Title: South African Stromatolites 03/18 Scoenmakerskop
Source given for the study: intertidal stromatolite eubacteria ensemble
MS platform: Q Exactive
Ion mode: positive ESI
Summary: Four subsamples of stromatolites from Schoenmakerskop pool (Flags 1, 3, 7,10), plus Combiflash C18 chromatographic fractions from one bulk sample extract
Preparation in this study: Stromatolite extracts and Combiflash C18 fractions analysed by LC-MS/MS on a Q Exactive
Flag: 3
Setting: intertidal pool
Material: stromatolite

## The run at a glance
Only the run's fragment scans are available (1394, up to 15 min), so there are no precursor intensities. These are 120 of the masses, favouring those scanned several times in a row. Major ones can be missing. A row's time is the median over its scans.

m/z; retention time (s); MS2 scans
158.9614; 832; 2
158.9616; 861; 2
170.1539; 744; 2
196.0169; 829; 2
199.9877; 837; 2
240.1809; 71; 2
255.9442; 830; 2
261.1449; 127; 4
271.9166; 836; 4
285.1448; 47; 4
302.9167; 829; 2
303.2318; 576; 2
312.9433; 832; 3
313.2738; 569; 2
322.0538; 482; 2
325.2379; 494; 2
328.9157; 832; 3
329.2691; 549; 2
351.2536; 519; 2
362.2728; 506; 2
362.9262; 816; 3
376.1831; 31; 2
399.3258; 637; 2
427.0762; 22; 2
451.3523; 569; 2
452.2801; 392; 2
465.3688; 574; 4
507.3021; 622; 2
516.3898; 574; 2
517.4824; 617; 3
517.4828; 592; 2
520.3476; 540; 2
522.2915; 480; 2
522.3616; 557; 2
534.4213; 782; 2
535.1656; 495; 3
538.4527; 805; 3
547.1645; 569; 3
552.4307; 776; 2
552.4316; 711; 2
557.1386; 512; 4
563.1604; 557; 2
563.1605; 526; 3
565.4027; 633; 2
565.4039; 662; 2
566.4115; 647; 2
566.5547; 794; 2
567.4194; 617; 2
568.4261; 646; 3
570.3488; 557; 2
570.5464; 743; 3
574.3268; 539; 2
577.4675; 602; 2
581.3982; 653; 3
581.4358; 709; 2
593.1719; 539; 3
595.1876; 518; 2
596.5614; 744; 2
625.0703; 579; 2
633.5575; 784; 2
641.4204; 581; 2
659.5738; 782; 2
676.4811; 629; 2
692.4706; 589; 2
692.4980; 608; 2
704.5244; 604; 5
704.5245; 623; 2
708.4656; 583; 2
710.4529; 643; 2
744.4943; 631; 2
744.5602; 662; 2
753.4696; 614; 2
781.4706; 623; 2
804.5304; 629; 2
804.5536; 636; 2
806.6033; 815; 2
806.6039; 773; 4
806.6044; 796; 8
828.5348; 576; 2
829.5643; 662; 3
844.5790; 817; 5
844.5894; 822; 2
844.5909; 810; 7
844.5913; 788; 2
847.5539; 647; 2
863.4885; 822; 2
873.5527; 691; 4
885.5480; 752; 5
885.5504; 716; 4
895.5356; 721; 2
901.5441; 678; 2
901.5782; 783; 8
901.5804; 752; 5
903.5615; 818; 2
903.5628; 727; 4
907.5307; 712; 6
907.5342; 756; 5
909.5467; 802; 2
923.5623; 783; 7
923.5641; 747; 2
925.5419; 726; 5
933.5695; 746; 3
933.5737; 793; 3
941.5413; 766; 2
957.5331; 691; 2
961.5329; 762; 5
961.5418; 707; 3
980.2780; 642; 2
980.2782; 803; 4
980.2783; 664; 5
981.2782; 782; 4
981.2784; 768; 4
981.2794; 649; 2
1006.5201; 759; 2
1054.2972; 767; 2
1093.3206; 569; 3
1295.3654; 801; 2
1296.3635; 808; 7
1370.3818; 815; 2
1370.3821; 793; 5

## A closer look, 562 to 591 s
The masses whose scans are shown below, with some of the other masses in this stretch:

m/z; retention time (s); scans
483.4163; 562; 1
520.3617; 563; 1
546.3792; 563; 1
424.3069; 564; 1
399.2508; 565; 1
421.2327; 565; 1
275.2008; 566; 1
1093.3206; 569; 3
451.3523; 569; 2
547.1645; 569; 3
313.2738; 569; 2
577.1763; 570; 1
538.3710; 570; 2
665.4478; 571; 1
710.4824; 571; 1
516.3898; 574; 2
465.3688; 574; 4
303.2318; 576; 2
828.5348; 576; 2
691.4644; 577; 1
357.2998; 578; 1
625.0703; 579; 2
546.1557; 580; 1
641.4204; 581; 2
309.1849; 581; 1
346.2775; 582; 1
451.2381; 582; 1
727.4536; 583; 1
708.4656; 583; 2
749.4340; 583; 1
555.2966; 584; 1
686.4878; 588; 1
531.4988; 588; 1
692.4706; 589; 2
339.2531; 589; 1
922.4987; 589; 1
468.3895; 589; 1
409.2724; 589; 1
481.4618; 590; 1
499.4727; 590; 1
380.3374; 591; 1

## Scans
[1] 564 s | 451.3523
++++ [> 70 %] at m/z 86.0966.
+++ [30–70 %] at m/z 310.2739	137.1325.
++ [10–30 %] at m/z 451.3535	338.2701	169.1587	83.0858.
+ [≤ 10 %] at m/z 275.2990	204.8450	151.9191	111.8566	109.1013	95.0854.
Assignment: Best ion formula, uncertain: C26H47N2O4+. Confidence 0.81.
Peak formulas, by exact mass: 83.0858 C6H11+; 86.0966 C5H12N+; 95.0854 C7H11+; 109.1013 C8H13+; 137.1325 C10H17+; 169.1587 C11H21O+; 310.2739 C19H36NO2+; 338.2701 C20H36NO3+; 451.3535 C26H47N2O4+ precursor

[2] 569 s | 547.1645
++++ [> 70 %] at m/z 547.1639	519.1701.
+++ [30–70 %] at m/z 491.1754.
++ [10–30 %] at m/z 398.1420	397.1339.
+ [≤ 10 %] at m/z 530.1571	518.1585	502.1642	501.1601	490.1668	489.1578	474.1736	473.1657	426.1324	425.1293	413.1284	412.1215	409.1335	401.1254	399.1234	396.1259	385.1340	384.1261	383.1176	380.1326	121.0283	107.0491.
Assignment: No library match. Ranked ion formulas (unconfirmed): C21H32NaO15+, score 0.19. Precursor loses CO to 519.1701.

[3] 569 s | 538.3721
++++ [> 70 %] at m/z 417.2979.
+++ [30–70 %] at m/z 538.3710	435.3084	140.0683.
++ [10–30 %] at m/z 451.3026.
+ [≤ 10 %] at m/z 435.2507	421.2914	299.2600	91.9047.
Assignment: [M+Na]+ of C28H53NO7; a weak lead is LDGCC 18:1, CCCCCCCCC=CCCCCCCCC(=O)OCC(O)COC(OCC[N+](C)(C)C)C(=O)[O-] or something close to it. This ion alone may not settle the call. Confidence 0.65.
Peak formulas, by exact mass: 140.0683 C5H11NNaO2+; 417.2979 C24H42NaO4+; 435.3084 C24H44NaO5+; 451.3026 C24H44NaO6+ (C4H9NO lost); 538.3710 C28H53NNaO7+ precursor

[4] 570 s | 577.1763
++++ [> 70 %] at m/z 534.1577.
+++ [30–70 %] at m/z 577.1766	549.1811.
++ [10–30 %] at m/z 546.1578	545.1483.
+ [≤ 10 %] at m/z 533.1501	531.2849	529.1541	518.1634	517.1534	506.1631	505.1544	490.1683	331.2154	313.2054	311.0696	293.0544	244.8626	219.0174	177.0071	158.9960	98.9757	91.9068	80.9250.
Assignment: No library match. No formula scored well. Precursor loses CO to 549.1811, CH4O to 545.1483.

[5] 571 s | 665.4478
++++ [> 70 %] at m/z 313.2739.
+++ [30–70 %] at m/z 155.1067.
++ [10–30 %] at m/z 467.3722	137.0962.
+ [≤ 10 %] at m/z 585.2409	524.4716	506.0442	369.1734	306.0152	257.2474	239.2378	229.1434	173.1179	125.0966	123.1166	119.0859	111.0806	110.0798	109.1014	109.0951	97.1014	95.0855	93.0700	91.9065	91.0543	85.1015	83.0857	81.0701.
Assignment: Best ion formula, uncertain: C34H65O12+. Confidence 0.51.
Peak formulas, by exact mass: 85.1015 C6H13+; 95.0855 C7H11+; 109.1014 C8H13+; 111.0806 C7H11O+; 119.0859 C9H11+; 137.0962 C9H13O+; 155.1067 C9H15O2+; 229.1434 C12H21O4+; 313.2739 C19H37O3+; 467.3722 C28H51O5+

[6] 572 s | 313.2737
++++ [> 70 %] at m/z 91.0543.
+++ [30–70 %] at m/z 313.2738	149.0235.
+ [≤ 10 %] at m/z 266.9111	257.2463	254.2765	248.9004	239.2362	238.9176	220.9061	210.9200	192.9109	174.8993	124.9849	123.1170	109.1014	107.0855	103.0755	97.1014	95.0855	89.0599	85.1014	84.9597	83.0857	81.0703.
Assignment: Tentatively the lipid MG 16:0 (C19H38O4, [M+H-H2O]+). Confidence 0.67.
Peak formulas, by exact mass: 81.0703 C6H9+; 83.0857 C6H11+; 85.1014 C6H13+; 91.0543 C7H7+; 95.0855 C7H11+; 109.1014 C8H13+; 313.2738 C19H37O3+ precursor

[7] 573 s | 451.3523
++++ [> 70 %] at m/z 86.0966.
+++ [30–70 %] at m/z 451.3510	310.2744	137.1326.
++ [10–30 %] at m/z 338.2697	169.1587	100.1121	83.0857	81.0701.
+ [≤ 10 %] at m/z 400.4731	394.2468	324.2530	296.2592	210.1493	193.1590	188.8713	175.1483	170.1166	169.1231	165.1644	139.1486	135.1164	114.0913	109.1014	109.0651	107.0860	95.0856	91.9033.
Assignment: Best ion formula, uncertain: C26H47N2O4+. Confidence 0.81. Likely class: Carboxylic acids and derivatives.
Peak formulas, by exact mass: 81.0701 C6H9+; 83.0857 C6H11+; 86.0966 C5H12N+; 95.0856 C7H11+; 100.1121 C6H14N+; 109.1014 C8H13+; 114.0913 C6H12NO+; 135.1164 C10H15+; 137.1326 C10H17+; 165.1644 C12H21+; 169.1587 C11H21O+; 193.1590 C13H21O+; 310.2744 C19H36NO2+; 338.2697 C20H36NO3+; 451.3510 C26H47N2O4+ precursor

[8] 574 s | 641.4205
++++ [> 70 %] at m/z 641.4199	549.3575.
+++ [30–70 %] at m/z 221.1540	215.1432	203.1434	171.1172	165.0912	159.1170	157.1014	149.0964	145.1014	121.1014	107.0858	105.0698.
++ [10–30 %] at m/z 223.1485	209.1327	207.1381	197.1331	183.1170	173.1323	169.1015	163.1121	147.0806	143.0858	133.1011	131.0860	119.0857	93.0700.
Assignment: Composition C42H57O5+; not identified further. Confidence 0.95. Likely class: Prenol lipids.
Peak formulas, by exact mass: 93.0700 C7H9+; 105.0698 C8H9+; 107.0858 C8H11+; 119.0857 C9H11+; 121.1014 C9H13+; 131.0860 C10H11+; 133.1011 C10H13+; 143.0858 C11H11+; 145.1014 C11H13+; 147.0806 C10H11O+; 149.0964 C10H13O+; 157.1014 C12H13+; 159.1170 C12H15+; 163.1121 C11H15O+; 165.0912 C10H13O2+; 169.1015 C13H13+; 171.1172 C13H15+; 173.1323 C13H17+; 183.1170 C14H15+; 197.1331 C15H17+; 203.1434 C14H19O+; 207.1381 C13H19O2+; 209.1327 C16H17+; 215.1432 C15H19O+; 221.1540 C14H21O2+; 223.1485 C17H19+; 549.3575 C35H49O5+ (C7H8 lost); 641.4199 C42H57O5+ precursor
Possible structures for C42H58O6 [M+H-H2O]+ (probability): Fucoxanthin, CC(=O)OC1CC(C)(C)C(=C=CC(C)=CC=CC(C)=CC=CC=C(C)C=CC=C(C)C(=O)CC23OC2(C)CC(O)CC3(C)C)C(C)(O)C1 (0.23); not listed (0.77)

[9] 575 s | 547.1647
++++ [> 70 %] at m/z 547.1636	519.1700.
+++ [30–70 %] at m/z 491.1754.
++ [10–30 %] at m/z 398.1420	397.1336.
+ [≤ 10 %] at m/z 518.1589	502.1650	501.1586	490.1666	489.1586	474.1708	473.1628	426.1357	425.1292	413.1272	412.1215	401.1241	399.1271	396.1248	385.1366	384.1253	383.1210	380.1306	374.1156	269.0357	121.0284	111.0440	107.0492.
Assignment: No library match. Ranked ion formulas (unconfirmed): C21H32NaO15+, score 0.18. Precursor loses CO to 519.1700.

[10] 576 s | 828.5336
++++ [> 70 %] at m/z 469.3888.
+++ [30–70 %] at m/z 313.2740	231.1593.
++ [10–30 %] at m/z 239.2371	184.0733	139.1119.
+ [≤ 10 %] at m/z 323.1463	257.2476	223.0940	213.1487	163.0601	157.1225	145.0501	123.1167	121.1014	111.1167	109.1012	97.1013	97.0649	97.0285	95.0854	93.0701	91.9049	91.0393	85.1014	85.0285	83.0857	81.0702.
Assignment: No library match. No formula scored well. Small ions: 139.1119 C9H15O+, 121.1014 C9H13+, 109.1012 C8H13+, 97.1013 C7H13+, 95.0854 C7H11+, 85.0285 C4H5O2+, 81.0702 C6H9+.

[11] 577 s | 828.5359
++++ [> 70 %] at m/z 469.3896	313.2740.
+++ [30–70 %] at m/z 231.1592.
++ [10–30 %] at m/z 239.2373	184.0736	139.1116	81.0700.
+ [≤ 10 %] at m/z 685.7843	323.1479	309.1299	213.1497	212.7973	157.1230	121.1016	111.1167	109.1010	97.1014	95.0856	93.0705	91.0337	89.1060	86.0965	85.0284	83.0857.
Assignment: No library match. No formula scored well. Small ions: 97.1014 C7H13+, 95.0856 C7H11+, 86.0965 C5H12N+, 83.0857 C6H11+, 81.0700 C6H9+.

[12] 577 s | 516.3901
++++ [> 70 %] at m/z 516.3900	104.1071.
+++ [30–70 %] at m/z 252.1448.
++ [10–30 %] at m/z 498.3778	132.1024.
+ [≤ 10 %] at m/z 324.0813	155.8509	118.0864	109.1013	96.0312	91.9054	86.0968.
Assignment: Comes out with scan 3, and the two masses fit one molecule, C28H53NO7, as [M+Na]+ there and [M+H]+ here. Likely LDGCC 18:1, CCCCCCCCC=CCCCCCCCC(=O)OCC(O)COC(OCC[N+](C)(C)C)C(=O)[O-] or a close isomer (C28H53NO7, [M+H]+). Confidence 0.78.
Peak formulas, by exact mass: 104.1071 C5H14NO+; 118.0864 C5H12NO2+; 132.1024 C6H14NO2+; 252.1448 C10H22NO6+; 498.3778 C28H52NO6+ (H2O lost); 516.3900 C28H54NO7+ precursor
Possible structures for C28H53NO7 [M+H]+ (probability): LDGCC 18:1, CCCCCCCCC=CCCCCCCCC(=O)OCC(O)COC(OCC[N+](C)(C)C)C(=O)[O-] (0.20); not listed (0.80)

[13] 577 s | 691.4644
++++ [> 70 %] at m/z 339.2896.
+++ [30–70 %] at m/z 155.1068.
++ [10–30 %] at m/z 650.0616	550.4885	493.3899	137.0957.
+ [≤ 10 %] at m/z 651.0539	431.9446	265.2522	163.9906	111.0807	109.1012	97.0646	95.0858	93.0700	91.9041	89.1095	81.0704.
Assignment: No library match. Ranked ion formulas (unconfirmed): C36H67O12+, score 0.61. If right, neutral C36H66O12, [M+H]+. Assuming C36H67O12+: peaks explained: 493.3899 C30H53O5+, 339.2896 C21H39O3+, 265.2522 C18H33O+, 155.1068 C9H15O2+, 137.0957 C9H13O+, 111.0807 C7H11O+, 109.1012 C8H13+, 97.0646 C6H9O+, 95.0858 C7H11+, 93.0700 C7H9+, 81.0704 C6H9+.

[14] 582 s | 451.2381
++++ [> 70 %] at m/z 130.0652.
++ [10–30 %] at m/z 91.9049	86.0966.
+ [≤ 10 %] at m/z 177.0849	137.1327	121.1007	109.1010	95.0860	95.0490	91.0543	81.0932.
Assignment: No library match. Ranked ion formulas (unconfirmed): C30H31N2O2+, score 0.56. If right, neutral C30H30N2O2, [M+H]+. Assuming C30H31N2O2+: fragments: 137.1327 C10H17+, 130.0652 C9H8N+, 121.1007 C9H13+, 109.1010 C8H13+, 95.0860 C7H11+, 95.0490 C6H7O+, 91.0543 C7H7+, 86.0966 C5H12N+.

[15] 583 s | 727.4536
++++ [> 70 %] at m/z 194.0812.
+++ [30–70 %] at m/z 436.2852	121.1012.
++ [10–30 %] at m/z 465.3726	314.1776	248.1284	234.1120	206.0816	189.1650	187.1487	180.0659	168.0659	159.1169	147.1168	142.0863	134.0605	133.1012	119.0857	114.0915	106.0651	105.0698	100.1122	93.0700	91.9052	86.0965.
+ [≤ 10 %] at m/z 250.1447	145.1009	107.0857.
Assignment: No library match. Ranked ion formulas (unconfirmed): C41H63N2O9+, score 0.15. Small ions: 168.0659 C8H10NO3+, 159.1169 C12H15+, 147.1168 C11H15+, 145.1009 C11H13+, 142.0863 C7H12NO2+, 133.1012 C10H13+, 121.1012 C9H13+, 119.0857 C9H11+, 114.0915 C6H12NO+, 107.0857 C8H11+, 106.0651 C7H8N+, 105.0698 C8H9+, 100.1122 C6H14N+, 93.0700 C7H9+, 86.0965 C5H12N+.

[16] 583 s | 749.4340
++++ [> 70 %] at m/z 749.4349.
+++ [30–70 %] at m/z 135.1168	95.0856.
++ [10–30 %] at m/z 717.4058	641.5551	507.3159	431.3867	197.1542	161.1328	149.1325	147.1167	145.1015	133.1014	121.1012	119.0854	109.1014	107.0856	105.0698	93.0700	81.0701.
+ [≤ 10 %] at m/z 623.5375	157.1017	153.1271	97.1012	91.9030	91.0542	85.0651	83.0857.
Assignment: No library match. Ranked ion formulas (unconfirmed): C37H65O15+, score 0.39. Precursor loses CH4O to 717.4058. Small ions: 161.1328 C12H17+, 157.1017 C12H13+, 149.1325 C11H17+, 147.1167 C11H15+, 145.1015 C11H13+, 135.1168 C10H15+, 133.1014 C10H13+, 121.1012 C9H13+, 119.0854 C9H11+, 109.1014 C8H13+, 107.0856 C8H11+, 105.0698 C8H9+, 97.1012 C7H13+, 95.0856 C7H11+, 93.0700 C7H9+, 91.0542 C7H7+, 85.0651 C5H9O+, 83.0857 C6H11+, 81.0701 C6H9+. Often a marker: 91.0542 (benzyl or tropylium); isomers are possible.

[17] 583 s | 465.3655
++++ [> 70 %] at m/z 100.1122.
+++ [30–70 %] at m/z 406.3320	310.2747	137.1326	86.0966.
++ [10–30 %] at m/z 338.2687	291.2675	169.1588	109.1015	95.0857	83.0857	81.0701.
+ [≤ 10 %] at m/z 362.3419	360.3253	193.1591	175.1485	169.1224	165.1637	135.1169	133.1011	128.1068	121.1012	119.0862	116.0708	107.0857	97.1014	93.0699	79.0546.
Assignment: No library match. No formula scored well. Small ions: 169.1588 C11H21O+, 137.1326 C10H17+, 135.1169 C10H15+, 116.0708 C5H10NO2+, 109.1015 C8H13+, 107.0857 C8H11+, 100.1122 C6H14N+, 97.1014 C7H13+, 95.0857 C7H11+, 93.0699 C7H9+, 86.0966 C5H12N+, 83.0857 C6H11+, 81.0701 C6H9+. Often a marker: 86.0966 (leucine or isoleucine immonium); isomers are possible.

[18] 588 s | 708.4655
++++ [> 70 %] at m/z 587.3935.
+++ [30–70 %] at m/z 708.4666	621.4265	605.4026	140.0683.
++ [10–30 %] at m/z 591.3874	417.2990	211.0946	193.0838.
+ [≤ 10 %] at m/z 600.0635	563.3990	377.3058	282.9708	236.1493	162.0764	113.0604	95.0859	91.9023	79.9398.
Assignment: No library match. Ranked ion formulas (unconfirmed): C37H67NNaO10+, score 0.46. Small ions: 95.0859 C7H11+.

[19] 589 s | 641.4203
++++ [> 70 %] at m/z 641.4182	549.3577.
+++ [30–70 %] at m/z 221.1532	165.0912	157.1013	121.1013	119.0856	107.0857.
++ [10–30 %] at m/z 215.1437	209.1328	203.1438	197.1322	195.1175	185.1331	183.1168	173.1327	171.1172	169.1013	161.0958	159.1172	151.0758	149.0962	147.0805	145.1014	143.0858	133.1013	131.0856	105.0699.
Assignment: Composition C42H57O5+; not identified further. Confidence 0.95. Likely class: Prenol lipids.
Peak formulas, by exact mass: 105.0699 C8H9+; 107.0857 C8H11+; 119.0856 C9H11+; 121.1013 C9H13+; 131.0856 C10H11+; 133.1013 C10H13+; 143.0858 C11H11+; 145.1014 C11H13+; 147.0805 C10H11O+; 149.0962 C10H13O+; 151.0758 C9H11O2+; 157.1013 C12H13+; 159.1172 C12H15+; 161.0958 C11H13O+; 165.0912 C10H13O2+; 169.1013 C13H13+; 171.1172 C13H15+; 173.1327 C13H17+; 183.1168 C14H15+; 185.1331 C14H17+; 195.1175 C15H15+; 197.1322 C15H17+; 203.1438 C14H19O+; 209.1328 C16H17+; 215.1437 C15H19O+; 221.1532 C14H21O2+; 549.3577 C35H49O5+ (C7H8 lost); 641.4182 C42H57O5+ precursor
Possible structures for C42H58O6 [M+H-H2O]+ (probability): Fucoxanthin, CC(=O)OC1CC(C)(C)C(=C=CC(C)=CC=CC(C)=CC=CC=C(C)C=CC=C(C)C(=O)CC23OC2(C)CC(O)CC3(C)C)C(C)(O)C1 (0.23); not listed (0.77)

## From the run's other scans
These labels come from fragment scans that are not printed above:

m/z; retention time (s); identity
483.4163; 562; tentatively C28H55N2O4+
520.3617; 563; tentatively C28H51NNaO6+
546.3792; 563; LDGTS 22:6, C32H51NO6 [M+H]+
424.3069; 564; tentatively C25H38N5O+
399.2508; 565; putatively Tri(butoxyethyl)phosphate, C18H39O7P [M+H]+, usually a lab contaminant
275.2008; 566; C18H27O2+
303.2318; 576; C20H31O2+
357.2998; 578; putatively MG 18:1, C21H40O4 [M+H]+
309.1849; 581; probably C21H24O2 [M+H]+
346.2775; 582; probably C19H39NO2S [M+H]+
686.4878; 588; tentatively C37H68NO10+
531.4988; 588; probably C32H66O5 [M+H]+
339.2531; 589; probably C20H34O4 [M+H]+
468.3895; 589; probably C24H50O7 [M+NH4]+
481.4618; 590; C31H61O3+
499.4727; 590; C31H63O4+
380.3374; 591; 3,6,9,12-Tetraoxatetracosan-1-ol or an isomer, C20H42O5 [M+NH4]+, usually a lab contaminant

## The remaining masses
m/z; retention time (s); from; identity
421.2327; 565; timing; probably [M+Na]+ of the molecule that gives 399.2508 (putatively Tri(butoxyethyl)phosphate), usually a lab contaminant
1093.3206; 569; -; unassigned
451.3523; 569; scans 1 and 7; tentatively C26H47N2O4+
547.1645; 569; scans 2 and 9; unassigned
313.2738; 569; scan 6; tentatively MG 16:0, C19H38O4 [M+H-H2O]+
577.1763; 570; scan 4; unassigned
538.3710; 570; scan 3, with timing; probably [M+Na]+ of the molecule that gives 516.3898 (likely LDGCC 18:1 or an isomer)
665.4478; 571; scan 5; tentatively C34H65O12+
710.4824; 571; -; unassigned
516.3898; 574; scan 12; likely LDGCC 18:1 or an isomer, C28H53NO7 [M+H]+
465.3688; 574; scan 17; unassigned
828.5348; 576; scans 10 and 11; unassigned
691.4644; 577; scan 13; unassigned
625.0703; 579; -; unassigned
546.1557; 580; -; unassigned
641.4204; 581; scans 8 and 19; C42H57O5+
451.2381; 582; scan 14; unassigned
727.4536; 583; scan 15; unassigned
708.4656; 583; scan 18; unassigned
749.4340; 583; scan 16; unassigned
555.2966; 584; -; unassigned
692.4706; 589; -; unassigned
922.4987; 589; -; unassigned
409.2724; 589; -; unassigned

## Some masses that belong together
- At 565 s, 2 masses probably come from one molecule, putatively Tri(butoxyethyl)phosphate (C18H39O7P), usually a lab contaminant: 399.2508 [M+H]+ and 421.2327 [M+Na]+.
- At 574 s, 2 masses probably come from one molecule, likely LDGCC 18:1 or an isomer (C28H53NO7): 516.3898 [M+H]+ and 538.3710 [M+Na]+.